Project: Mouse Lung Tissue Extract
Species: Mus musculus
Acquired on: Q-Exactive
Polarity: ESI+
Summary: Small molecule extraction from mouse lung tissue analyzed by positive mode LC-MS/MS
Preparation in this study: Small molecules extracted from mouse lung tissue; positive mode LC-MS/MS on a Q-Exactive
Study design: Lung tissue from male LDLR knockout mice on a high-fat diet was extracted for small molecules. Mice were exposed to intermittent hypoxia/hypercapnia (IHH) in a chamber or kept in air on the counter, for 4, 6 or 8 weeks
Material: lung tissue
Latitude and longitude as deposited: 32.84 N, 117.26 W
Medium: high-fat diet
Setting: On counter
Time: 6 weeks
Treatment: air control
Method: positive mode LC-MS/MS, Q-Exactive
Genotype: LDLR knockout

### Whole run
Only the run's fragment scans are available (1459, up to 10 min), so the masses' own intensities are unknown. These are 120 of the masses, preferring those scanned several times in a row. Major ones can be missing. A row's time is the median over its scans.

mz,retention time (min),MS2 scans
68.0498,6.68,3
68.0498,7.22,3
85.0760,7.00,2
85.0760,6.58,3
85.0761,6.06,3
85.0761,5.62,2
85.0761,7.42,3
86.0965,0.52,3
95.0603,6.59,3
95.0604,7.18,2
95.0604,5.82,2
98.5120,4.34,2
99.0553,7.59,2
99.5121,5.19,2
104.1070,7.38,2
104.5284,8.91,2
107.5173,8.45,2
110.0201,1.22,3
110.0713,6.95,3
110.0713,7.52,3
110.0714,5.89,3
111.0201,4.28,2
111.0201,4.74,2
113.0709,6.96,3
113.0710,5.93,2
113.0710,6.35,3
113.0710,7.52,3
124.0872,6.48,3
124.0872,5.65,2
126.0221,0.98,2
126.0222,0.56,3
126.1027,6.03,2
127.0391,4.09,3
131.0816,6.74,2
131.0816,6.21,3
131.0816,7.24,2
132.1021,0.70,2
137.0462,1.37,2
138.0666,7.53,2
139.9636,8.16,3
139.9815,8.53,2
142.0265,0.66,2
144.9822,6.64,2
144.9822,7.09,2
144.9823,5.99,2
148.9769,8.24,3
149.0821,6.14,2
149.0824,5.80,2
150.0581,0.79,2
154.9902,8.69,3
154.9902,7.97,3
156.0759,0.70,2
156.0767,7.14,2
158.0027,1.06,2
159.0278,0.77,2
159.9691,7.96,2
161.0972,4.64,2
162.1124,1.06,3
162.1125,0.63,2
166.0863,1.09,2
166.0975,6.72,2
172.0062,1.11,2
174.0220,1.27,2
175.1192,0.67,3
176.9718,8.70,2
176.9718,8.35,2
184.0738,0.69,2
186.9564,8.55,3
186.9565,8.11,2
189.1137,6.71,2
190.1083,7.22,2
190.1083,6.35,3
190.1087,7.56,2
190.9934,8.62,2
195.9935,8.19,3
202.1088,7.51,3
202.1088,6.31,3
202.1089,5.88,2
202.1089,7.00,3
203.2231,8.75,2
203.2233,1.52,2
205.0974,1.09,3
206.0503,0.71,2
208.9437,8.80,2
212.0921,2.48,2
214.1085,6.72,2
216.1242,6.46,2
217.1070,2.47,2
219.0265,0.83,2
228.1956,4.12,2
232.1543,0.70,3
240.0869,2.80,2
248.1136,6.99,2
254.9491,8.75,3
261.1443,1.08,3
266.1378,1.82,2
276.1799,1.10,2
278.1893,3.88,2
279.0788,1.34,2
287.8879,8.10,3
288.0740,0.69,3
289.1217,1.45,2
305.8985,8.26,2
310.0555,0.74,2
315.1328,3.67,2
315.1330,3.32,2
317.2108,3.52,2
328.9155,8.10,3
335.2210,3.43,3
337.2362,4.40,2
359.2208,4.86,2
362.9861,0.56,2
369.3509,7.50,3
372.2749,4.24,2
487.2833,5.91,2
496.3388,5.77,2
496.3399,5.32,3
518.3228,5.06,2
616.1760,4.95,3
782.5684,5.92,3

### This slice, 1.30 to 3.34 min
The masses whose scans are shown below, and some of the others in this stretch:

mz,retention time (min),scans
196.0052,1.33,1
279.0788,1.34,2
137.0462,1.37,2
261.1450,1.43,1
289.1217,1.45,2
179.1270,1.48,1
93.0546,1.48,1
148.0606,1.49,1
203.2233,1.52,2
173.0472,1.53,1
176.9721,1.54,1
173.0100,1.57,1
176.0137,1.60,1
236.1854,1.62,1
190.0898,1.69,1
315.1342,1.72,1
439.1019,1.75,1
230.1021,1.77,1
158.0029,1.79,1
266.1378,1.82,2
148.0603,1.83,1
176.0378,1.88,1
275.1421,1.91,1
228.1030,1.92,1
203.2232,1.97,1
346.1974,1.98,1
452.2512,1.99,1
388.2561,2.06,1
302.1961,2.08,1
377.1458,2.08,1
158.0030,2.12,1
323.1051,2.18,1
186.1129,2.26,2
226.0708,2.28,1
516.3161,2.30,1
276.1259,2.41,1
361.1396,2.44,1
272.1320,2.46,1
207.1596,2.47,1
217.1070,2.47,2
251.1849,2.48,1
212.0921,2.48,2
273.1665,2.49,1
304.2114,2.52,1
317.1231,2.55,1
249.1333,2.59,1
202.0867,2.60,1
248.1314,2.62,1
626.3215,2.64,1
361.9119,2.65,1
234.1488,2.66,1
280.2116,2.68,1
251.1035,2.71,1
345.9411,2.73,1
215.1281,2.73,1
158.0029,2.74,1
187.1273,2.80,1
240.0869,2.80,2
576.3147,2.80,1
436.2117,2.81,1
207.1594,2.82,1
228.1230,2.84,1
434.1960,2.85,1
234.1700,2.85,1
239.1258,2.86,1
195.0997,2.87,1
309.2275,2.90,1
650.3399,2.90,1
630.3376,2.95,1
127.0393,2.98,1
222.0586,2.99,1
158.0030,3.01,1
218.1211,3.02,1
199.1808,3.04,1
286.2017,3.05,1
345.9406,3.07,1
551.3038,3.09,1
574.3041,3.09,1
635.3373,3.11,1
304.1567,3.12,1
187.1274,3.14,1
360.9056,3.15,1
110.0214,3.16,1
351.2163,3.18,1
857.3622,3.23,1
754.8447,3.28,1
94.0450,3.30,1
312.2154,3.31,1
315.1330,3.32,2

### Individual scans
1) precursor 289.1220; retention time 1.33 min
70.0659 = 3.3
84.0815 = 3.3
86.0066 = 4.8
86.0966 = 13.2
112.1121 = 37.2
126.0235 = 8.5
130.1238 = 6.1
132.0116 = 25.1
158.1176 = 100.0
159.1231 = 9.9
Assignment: Fragments with one fitting formula: 130.1238 C7H16NO+, 112.1121 C7H14N+, 86.0966 C5H12N+. Formula candidates: C12H21N2O4S+, score 0.28.

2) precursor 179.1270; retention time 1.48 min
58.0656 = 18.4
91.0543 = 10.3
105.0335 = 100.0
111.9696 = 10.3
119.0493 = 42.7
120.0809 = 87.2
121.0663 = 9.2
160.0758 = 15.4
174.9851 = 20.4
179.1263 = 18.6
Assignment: C11H16NO+; most likely C11H15NO as [M+H]+. No structure assigned. The selected precursor is its M+1 isotope peak. (p = 0.75)

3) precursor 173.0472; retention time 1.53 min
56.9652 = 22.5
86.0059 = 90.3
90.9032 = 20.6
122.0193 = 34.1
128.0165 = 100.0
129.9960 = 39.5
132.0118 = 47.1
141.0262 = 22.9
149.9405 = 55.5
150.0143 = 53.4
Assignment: Unassigned.

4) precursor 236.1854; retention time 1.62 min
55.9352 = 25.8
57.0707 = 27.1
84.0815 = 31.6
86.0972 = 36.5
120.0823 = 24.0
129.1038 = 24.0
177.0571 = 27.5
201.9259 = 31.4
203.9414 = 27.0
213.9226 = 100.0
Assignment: Fragments with one fitting formula: 86.0972 C5H12N+, 57.0707 C4H9+.

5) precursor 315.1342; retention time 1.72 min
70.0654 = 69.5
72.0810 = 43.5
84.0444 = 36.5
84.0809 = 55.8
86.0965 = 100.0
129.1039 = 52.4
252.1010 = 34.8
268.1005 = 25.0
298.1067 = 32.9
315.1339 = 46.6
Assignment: Best ion formula, uncertain: C17H19N2O4+. (p = 0.80).
Assigned peaks: 315.1339: C17H19N2O4+ (precursor); 298.1067: C17H16NO4+ loss of NH3; 252.1010: C16H14NO2+ loss of CH5NO2; 86.0965: C5H12N+; 84.0809: C5H10N+; 84.0444: C4H6NO+; 72.0810: C4H10N+; 70.0654: C4H8N+

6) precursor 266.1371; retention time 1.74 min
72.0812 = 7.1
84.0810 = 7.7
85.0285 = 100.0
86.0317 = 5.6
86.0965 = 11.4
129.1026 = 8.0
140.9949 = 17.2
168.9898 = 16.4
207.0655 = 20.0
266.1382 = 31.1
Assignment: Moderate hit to Benzoyl-carnitine, C[N+](C)(C)CC(CC(=O)O)OC(=O)c1ccccc1; C14H20NO4 as [M]+. The formula is firmer than the structure. Belongs to Benzenoids / Benzene and substituted derivatives.
Assigned peaks: 266.1382: C14H20NO4+ (precursor); 207.0655: C11H11O4+ loss of C3H9N; 85.0285: C4H5O2+ loss of C10H15NO2

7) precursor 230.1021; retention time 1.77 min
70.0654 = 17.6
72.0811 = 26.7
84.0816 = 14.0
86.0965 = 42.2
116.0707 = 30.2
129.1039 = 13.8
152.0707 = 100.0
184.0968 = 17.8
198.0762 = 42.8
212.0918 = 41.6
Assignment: C10H16NO5+; most likely C10H15NO5 as [M+H]+. No structure assigned. (p = 0.94).
Assigned peaks: 212.0918: C10H14NO4+ loss of H2O; 198.0762: C9H12NO4+ loss of CH4O; 184.0968: C9H14NO3+ loss of CH2O2; 152.0707: C8H10NO2+ loss of C2H6O3; 116.0707: C5H10NO2+ loss of C5H6O3; 86.0965: C5H12N+ loss of C5H4O5; 84.0816: C5H10N+ loss of C5H6O5; 72.0811: C4H10N+ loss of C6H6O5; 70.0654: C4H8N+ loss of C6H8O5

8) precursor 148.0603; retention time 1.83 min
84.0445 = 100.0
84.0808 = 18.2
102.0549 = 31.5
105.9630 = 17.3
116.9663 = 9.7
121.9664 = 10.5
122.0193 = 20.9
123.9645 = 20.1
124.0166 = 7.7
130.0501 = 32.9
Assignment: C5H10NO4+; most likely C5H9NO4 as [M+H]+. No structure assigned. (p = 0.90). Class: Carboxylic acids and derivatives.
Assigned peaks: 130.0501: C5H8NO3+ loss of H2O; 102.0549: C4H8NO2+ loss of CH2O2; 84.0445: C4H6NO+ loss of CH2O2 + H2O
Chance of each structure for C5H9NO4 [M+H]+: glutamic acid, NC(CCC(=O)O)C(=O)O (28%); 4-Hydroxyglutamate semialdehyde, NC(CC(O)C=O)C(=O)O (16%); something else (56%)

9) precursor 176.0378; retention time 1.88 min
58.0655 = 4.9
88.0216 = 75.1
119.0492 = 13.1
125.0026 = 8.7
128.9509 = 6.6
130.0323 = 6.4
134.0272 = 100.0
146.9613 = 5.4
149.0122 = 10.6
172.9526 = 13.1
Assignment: [M+H]+ of C6H9NO3S, probably CC(=O)N1CSCC1C(=O)O. (p = 0.71). Class: Carboxylic acids and derivatives.
Assigned peaks: 134.0272: C4H8NO2S+ loss of C2H2O; 130.0323: C5H8NOS+ loss of CH2O2; 88.0216: C3H6NS+ loss of C3H4O3; 58.0655: C3H8N+ loss of C3H2O3S
Chance of each structure for C6H9NO3S [M+H]+: CC(=O)N1CSCC1C(=O)O (71%); something else (29%)

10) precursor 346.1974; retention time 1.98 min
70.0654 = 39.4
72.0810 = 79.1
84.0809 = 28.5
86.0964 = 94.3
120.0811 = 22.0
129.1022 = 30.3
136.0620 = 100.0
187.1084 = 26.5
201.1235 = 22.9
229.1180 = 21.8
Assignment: Best ion formula, uncertain: C15H28N3O6+. (p = 0.69).
Assigned peaks: 229.1180: C10H17N2O4+ loss of C5H11NO2; 201.1235: C9H17N2O3+ loss of C6H11NO3; 187.1084: C8H15N2O3+ loss of C7H13NO3; 136.0620: C7H8N2O+•; 129.1022: C6H13N2O+; 120.0811: C8H10N+; 86.0964: C5H12N+; 84.0809: C5H10N+; 72.0810: C4H10N+; 70.0654: C4H8N+

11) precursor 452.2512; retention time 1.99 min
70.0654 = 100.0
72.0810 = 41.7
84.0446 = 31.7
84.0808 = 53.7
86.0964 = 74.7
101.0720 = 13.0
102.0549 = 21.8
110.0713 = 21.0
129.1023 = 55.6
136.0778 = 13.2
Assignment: C21H34N5O6+; most likely C21H33N5O6 as [M+H]+. No structure assigned. (p = 0.85). Class: Polypeptides.
Assigned peaks: 129.1023: C6H13N2O+; 110.0713: C5H8N3+; 102.0549: C4H8NO2+; 101.0720: C4H9N2O+; 86.0964: C5H12N+; 84.0808: C5H10N+; 84.0446: C4H6NO+; 72.0810: C4H10N+; 70.0654: C4H8N+
Chance of each structure for C21H33N5O6 [M+H]+: CC(N)C(=O)NC(CO)C(=O)NC(Cc1ccccc1)C(=O)NC(CCCCN)C(=O)O (in silico) (15%); CC(NC(=O)C(N)CO)C(=O)NC(Cc1ccccc1)C(=O)NC(CCCCN)C(=O)O (in silico) (3%); something else (82%)

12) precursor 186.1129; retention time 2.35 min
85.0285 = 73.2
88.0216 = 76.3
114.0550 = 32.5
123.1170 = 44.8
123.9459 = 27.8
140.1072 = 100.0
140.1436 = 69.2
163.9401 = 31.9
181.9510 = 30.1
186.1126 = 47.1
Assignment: C9H16NO3+; most likely C9H15NO3 as [M+H]+. No structure assigned.

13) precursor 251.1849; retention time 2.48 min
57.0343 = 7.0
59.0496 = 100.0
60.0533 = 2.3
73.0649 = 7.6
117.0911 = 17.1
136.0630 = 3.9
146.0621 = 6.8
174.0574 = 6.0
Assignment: Tentatively Tetrapropylene glycol, CC(O)COC(C)COC(C)COC(C)CO (C12H26O5, [M+H]+). (p = 0.51). Class: Organooxygen compounds.
Assigned peaks: 117.0911: C6H13O2+ loss of C6H14O3; 73.0649: C4H9O+ loss of C8H18O4; 59.0496: C3H7O+ loss of C9H20O4; 57.0343: C3H5O+
Chance of each structure for C12H26O5 [M+H]+: Tetrapropylene glycol, CC(O)COC(C)COC(C)COC(C)CO (51%); CC(O)COCC(C)OC(C)COCC(C)O (7%); 1-[2-[2-(2-hydroxypropoxy)propoxy]propoxy]propan-2-ol, CC(O)COCC(C)OCC(C)OCC(C)O (6%); 3-[3-[3-(3-hydroxypropoxy)propoxy]propoxy]propan-1-ol, OCCCOCCCOCCCOCCCO (4%); something else (32%)

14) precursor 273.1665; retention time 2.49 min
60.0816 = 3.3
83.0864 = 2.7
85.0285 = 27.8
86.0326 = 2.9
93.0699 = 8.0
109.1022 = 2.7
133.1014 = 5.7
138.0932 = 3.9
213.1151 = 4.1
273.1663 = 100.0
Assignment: Comes out with scan 13, and together they fit one molecule, C12H26O5, as [M+H]+ there and [M+Na]+ here. That would make the ion C12H26NaO5+.
Assigned peaks: 273.1663: C12H26NaO5+ (precursor); 133.1014: C10H13+; 109.1022: C8H13+; 93.0699: C7H9+; 85.0285: C4H5O2+; 83.0864: C6H11+

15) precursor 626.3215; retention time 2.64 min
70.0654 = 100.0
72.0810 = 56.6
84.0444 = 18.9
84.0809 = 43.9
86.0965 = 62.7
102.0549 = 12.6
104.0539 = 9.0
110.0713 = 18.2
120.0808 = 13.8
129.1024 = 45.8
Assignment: Fragments with one fitting formula: 120.0808 C8H10N+, 102.0549 C4H8NO2+, 86.0965 C5H12N+, 84.0809 C5H10N+, 84.0444 C4H6NO+, 72.0810 C4H10N+, 70.0654 C4H8N+.

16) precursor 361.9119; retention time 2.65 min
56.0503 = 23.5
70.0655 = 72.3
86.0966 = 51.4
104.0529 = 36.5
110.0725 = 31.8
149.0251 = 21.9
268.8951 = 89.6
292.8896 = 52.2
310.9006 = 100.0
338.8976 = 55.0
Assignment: Fragments with one fitting formula: 86.0966 C5H12N+, 70.0655 C4H8N+, 56.0503 C3H6N+.

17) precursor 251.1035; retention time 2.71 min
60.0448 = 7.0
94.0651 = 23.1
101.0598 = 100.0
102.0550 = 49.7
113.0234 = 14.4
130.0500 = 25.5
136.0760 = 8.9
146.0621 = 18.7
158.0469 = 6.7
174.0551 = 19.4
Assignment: [M+H]+ of C12H14N2O4; a weak lead is methyl 4-(2-aminophenyl)-2-formamido-4-oxobutanoate, COC(=O)C(CC(=O)c1ccccc1N)NC=O or something close to it. (p = 0.50). Class: Carboxylic acids and derivatives.
Assigned peaks: 174.0551: C10H8NO2+ loss of C2H7NO2; 136.0760: C8H10NO+ loss of C4H5NO3; 130.0500: C5H8NO3+ loss of C7H7NO; 113.0234: C5H5O3+ loss of C7H10N2O; 102.0550: C4H8NO2+ loss of C8H7NO2; 101.0598: C5H9O2+ loss of C7H6N2O2; 94.0651: C6H8N+ loss of C6H7NO4; 60.0448: C2H6NO+ loss of C10H9NO3
Chance of each structure for C12H14N2O4 [M+H]+: methyl 4-(2-aminophenyl)-2-formamido-4-oxobutanoate, COC(=O)C(CC(=O)c1ccccc1N)NC=O (34%); something else (66%)

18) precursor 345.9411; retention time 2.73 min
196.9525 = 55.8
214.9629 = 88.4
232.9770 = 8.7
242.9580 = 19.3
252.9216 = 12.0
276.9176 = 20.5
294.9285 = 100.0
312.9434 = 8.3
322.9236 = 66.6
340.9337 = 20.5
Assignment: Reads as inorganic or metal-containing ion. (p = 0.80)

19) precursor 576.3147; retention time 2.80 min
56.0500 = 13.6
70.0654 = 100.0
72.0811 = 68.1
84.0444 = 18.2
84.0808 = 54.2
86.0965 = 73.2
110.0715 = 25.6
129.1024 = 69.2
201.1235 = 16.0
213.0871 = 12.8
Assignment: Fragments with one fitting formula: 86.0965 C5H12N+, 84.0808 C5H10N+, 84.0444 C4H6NO+, 72.0811 C4H10N+, 70.0654 C4H8N+, 56.0500 C3H6N+.

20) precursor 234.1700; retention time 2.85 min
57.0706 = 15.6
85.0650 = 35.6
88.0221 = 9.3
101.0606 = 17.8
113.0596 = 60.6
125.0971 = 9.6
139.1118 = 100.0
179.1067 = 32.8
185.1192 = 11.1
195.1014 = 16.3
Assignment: C11H24NO4+; most likely C11H20O4 as [M+NH4]+. No structure assigned. (p = 0.94).
Assigned peaks: 139.1118: C9H15O+; 125.0971: C8H13O+; 113.0596: C6H9O2+; 101.0606: C5H9O2+ loss of C6H15NO2; 85.0650: C5H9O+ loss of C6H15NO3; 57.0706: C4H9+ loss of C7H15NO4

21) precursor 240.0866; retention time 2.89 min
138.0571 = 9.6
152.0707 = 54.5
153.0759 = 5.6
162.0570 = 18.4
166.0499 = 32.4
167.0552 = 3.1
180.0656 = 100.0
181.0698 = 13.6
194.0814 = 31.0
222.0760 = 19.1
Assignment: Composition C11H14NO5+; not identified further. (p = 1.00).
Assigned peaks: 222.0760: C11H12NO4+ loss of H2O; 194.0814: C10H12NO3+ loss of CH2O2; 180.0656: C9H10NO3+ loss of C2H4O2; 166.0499: C8H8NO3+ loss of C3H6O2; 152.0707: C8H10NO2+ loss of C3H4O3

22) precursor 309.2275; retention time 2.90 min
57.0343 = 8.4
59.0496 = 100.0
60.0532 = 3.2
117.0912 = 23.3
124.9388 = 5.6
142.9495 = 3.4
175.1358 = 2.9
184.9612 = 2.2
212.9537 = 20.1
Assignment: C15H33O6+; most likely C15H32O6 as [M+H]+. No structure assigned. (p = 0.97). Class: Organooxygen compounds.
Assigned peaks: 117.0912: C6H13O2+ loss of C9H20O4; 59.0496: C3H7O+; 57.0343: C3H5O+
Chance of each structure for C15H32O6 [M+H]+: PPG (5), CC(O)COC(C)COC(C)COC(C)COC(C)CO (28%); CC(O)COCC(C)OC(C)COCC(C)OC(C)CO (8%); CC(O)COC(C)COCC(C)OCC(C)OCC(C)O (4%); OCCCOCCCOCCCOCCCOCCCO (3%); something else (57%)

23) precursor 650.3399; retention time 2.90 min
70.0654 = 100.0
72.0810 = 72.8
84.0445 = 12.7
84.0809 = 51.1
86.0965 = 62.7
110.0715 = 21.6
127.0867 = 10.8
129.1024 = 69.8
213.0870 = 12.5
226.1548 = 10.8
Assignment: Fragments with one fitting formula: 86.0965 C5H12N+, 84.0809 C5H10N+, 84.0445 C4H6NO+, 72.0810 C4H10N+, 70.0654 C4H8N+.

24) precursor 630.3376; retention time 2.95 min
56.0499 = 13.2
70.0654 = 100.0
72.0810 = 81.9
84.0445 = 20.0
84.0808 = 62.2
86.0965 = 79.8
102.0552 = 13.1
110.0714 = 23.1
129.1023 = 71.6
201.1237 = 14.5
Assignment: Fragments with one fitting formula: 102.0552 C4H8NO2+, 86.0965 C5H12N+, 84.0808 C5H10N+, 84.0445 C4H6NO+, 72.0810 C4H10N+, 70.0654 C4H8N+, 56.0499 C3H6N+.

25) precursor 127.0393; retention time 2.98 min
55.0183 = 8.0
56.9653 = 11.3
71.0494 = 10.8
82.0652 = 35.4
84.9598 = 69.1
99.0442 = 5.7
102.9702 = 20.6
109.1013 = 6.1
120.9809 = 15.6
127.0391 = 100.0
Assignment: Composition C6H7O3+; not identified further. This ion alone may not settle the call. Some main peaks are unassigned, so the spectrum may be mixed.

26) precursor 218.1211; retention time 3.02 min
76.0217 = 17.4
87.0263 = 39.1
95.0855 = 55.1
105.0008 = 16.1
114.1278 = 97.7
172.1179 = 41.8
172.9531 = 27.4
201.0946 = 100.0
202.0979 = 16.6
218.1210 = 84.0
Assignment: C10H20NO2S+; most likely C10H19NO2S as [M+H]+. No structure assigned. (p = 0.96). Class: Carboxylic acids and derivatives.
Assigned peaks: 218.1210: C10H20NO2S+ (precursor); 201.0946: C10H17O2S+ loss of NH3; 114.1278: C7H16N+ loss of C3H4O2S; 105.0008: C3H5O2S+ loss of C7H15N; 95.0855: C7H11+ loss of C3H9NO2S; 87.0263: C4H7S+ loss of C6H13NO2; 76.0217: C2H6NS+ loss of C8H14O2
Chance of each structure for C10H19NO2S [M+H]+: 2-hexyl-1,3-thiazolidine-4-carboxylic acid, CCCCCCC1NC(C(=O)O)CS1 (38%); something else (62%)

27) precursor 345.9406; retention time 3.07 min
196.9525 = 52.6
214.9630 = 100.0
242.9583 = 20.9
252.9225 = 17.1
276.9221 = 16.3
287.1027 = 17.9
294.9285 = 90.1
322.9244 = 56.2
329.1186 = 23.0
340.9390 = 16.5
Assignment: Reads as inorganic or metal-containing ion. (p = 0.80)

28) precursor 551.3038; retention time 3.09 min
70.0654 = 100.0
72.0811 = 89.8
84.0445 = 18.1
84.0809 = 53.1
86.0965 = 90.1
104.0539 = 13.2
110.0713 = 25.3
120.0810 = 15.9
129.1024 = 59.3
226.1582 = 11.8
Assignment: Fragments with one fitting formula: 120.0810 C8H10N+, 86.0965 C5H12N+, 84.0809 C5H10N+, 84.0445 C4H6NO+, 72.0811 C4H10N+, 70.0654 C4H8N+.

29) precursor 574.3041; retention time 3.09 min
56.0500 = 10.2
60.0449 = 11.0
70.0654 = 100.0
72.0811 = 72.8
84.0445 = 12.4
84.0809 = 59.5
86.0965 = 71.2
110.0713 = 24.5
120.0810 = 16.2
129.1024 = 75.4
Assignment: Fragments with one fitting formula: 120.0810 C8H10N+, 86.0965 C5H12N+, 84.0809 C5H10N+, 84.0445 C4H6NO+, 72.0811 C4H10N+, 70.0654 C4H8N+, 60.0449 C2H6NO+, 56.0500 C3H6N+.

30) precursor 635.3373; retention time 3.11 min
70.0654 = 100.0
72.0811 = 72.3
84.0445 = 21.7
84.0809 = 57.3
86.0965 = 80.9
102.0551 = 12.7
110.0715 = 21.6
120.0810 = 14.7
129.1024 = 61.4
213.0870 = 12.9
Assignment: Fragments with one fitting formula: 120.0810 C8H10N+, 102.0551 C4H8NO2+, 86.0965 C5H12N+, 84.0809 C5H10N+, 84.0445 C4H6NO+, 72.0811 C4H10N+, 70.0654 C4H8N+.

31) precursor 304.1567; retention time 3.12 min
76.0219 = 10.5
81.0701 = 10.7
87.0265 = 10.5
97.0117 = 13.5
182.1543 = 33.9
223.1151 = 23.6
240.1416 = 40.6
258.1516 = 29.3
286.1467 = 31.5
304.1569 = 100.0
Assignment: C14H26NO4S+; most likely C14H25NO4S as [M+H]+. No structure assigned. (p = 0.95). Class: Carboxylic acids and derivatives.
Assigned peaks: 304.1569: C14H26NO4S+ (precursor); 286.1467: C14H24NO3S+ loss of H2O; 258.1516: C13H24NO2S+ loss of CH2O2; 240.1416: C13H22NOS+ loss of CH2O2 + H2O; 223.1151: C13H19OS+; 182.1543: C11H20NO+ loss of C3H6O3S; 97.0117: C5H5S+; 87.0265: C4H7S+; 81.0701: C6H9+; 76.0219: C2H6NS+
Chance of each structure for C14H25NO4S [M+H]+: O=C(O)CCCCCCCCCC1NC(C(=O)O)CS1 (in silico) (15%); something else (85%)

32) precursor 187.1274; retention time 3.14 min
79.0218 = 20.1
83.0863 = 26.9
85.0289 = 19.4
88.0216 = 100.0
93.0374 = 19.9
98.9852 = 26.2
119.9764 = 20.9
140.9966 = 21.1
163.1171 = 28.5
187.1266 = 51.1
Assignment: Best ion formula, uncertain: C9H19N2S+. This spectrum alone may not be enough to confirm it.

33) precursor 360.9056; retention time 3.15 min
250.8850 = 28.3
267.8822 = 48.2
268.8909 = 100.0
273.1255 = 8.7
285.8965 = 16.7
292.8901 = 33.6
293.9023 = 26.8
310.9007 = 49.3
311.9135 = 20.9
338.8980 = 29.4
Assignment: Reads as inorganic or metal-containing ion. (p = 0.80)

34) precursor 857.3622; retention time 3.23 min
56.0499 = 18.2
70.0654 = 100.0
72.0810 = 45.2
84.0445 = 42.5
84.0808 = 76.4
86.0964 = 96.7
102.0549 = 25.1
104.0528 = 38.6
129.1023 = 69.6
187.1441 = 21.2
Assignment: Fragments with one fitting formula: 102.0549 C4H8NO2+, 86.0964 C5H12N+, 84.0808 C5H10N+, 84.0445 C4H6NO+, 72.0810 C4H10N+, 70.0654 C4H8N+, 56.0499 C3H6N+.

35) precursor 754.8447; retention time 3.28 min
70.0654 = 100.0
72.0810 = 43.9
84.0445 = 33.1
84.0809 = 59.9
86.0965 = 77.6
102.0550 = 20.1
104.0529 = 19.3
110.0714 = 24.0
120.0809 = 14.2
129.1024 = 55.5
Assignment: Fragments with one fitting formula: 120.0809 C8H10N+, 102.0550 C4H8NO2+, 86.0965 C5H12N+, 84.0809 C5H10N+, 84.0445 C4H6NO+, 72.0810 C4H10N+, 70.0654 C4H8N+.

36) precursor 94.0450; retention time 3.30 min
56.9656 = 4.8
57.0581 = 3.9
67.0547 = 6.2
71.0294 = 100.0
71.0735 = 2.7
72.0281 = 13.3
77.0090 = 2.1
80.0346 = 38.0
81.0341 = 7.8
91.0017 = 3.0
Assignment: Unassigned.

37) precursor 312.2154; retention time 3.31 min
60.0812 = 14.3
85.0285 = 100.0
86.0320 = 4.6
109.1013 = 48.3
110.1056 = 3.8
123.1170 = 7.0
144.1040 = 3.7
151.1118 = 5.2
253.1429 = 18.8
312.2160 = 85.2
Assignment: acylcarnitine; CAR 10:2; C17H29NO4; [M+H]+. The chain is known only by its carbons and double bonds.
Assigned peaks: 312.2160: C17H30NO4+ (precursor); 253.1429: C14H21O4+ loss of C3H9N; 151.1118: C10H15O+ loss of C7H15NO3; 123.1170: C9H15+ loss of C8H15NO4; 109.1013: C8H13+; 85.0285: C4H5O2+; 60.0812: C3H10N+

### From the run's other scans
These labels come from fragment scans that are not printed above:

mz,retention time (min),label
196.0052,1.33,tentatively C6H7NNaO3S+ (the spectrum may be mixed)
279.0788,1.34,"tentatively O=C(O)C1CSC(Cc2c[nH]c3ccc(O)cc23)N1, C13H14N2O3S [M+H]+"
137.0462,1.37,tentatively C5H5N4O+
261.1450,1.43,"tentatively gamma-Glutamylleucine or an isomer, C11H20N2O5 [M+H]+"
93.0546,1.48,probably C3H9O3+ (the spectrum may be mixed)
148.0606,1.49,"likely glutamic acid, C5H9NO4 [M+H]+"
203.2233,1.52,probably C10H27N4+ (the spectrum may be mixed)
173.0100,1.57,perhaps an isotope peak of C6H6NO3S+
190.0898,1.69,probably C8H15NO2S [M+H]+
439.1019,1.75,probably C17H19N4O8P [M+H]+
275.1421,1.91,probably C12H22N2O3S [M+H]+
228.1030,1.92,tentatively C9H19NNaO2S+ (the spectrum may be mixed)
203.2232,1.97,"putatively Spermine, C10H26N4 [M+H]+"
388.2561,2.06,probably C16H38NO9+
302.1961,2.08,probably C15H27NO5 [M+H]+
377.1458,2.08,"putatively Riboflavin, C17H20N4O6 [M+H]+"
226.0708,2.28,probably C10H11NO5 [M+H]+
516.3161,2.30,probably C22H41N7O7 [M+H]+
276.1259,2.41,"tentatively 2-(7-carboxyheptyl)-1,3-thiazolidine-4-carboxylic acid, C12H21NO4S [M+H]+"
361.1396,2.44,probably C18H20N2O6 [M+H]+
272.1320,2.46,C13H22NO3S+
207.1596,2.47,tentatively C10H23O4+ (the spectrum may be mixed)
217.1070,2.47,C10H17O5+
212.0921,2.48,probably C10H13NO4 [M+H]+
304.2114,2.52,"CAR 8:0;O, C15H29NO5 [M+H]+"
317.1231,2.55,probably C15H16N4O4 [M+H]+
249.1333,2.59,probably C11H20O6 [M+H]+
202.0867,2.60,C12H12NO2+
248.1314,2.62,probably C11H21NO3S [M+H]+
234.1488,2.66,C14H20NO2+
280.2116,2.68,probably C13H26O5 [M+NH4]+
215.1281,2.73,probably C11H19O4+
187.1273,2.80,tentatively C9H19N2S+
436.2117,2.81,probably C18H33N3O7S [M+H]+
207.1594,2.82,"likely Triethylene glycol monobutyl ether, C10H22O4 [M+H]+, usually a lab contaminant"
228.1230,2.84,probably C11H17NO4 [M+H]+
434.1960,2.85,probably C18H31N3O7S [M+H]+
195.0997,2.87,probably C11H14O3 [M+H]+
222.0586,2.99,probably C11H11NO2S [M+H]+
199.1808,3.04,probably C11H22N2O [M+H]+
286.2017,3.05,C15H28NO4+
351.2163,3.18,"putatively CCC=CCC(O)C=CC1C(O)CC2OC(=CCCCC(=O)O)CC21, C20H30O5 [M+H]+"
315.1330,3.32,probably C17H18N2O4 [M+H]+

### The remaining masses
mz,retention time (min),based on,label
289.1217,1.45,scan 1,no label
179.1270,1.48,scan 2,perhaps an isotope peak of C11H16NO+
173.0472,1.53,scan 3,no label
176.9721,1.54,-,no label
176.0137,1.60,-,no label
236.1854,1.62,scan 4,no label
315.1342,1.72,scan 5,tentatively C17H19N2O4+
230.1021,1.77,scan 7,probably C10H15NO5 [M+H]+
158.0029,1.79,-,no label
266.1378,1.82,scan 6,"tentatively Benzoyl-carnitine or an isomer, C14H20NO4 [M]+"
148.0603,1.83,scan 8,probably C5H9NO4 [M+H]+
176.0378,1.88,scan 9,"likely CC(=O)N1CSCC1C(=O)O, C6H9NO3S [M+H]+"
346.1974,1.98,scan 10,tentatively C15H28N3O6+
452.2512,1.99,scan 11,probably C21H33N5O6 [M+H]+
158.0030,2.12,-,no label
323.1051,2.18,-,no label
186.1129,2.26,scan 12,probably C9H15NO3 [M+H]+
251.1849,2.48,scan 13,"tentatively Tetrapropylene glycol, C12H26O5 [M+H]+, usually a lab contaminant"
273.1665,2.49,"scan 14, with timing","probably [M+Na]+ of the molecule that gives 251.1849 (tentatively Tetrapropylene glycol), usually a lab contaminant"
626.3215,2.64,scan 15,no label
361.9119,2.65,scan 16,no label
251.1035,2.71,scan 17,"tentatively methyl 4-(2-aminophenyl)-2-formamido-4-oxobutanoate or an isomer, C12H14N2O4 [M+H]+"
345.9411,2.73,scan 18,probably an inorganic or metal-containing ion
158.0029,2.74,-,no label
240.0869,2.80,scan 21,C11H14NO5+
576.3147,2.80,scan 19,no label
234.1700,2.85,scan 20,probably C11H20O4 [M+NH4]+
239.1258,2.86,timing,probably [M+Na]+ of the molecule that gives 234.1700 (C11H20O4)
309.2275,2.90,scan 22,probably C15H32O6 [M+H]+
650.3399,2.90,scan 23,no label
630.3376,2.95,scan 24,no label
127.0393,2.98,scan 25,probably C6H7O3+ (the spectrum may be mixed)
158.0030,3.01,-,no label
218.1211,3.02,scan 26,probably C10H19NO2S [M+H]+
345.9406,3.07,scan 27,probably an inorganic or metal-containing ion
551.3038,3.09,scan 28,no label
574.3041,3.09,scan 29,no label
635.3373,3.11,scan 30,no label
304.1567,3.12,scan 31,probably C14H25NO4S [M+H]+
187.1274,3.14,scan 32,tentatively C9H19N2S+
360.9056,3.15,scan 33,probably an inorganic or metal-containing ion
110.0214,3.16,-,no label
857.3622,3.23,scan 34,no label
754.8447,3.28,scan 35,no label
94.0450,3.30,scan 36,no label
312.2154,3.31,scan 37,"CAR 10:2, C17H29NO4 [M+H]+"

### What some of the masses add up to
- At 2.48 min, 2 masses probably come from one molecule, tentatively Tetrapropylene glycol (C12H26O5), usually a lab contaminant: 251.1849 [M+H]+ and 273.1665 [M+Na]+.
- At 2.85 min, 2 masses probably come from one molecule, C11H20O4: 234.1700 [M+NH4]+ and 239.1258 [M+Na]+.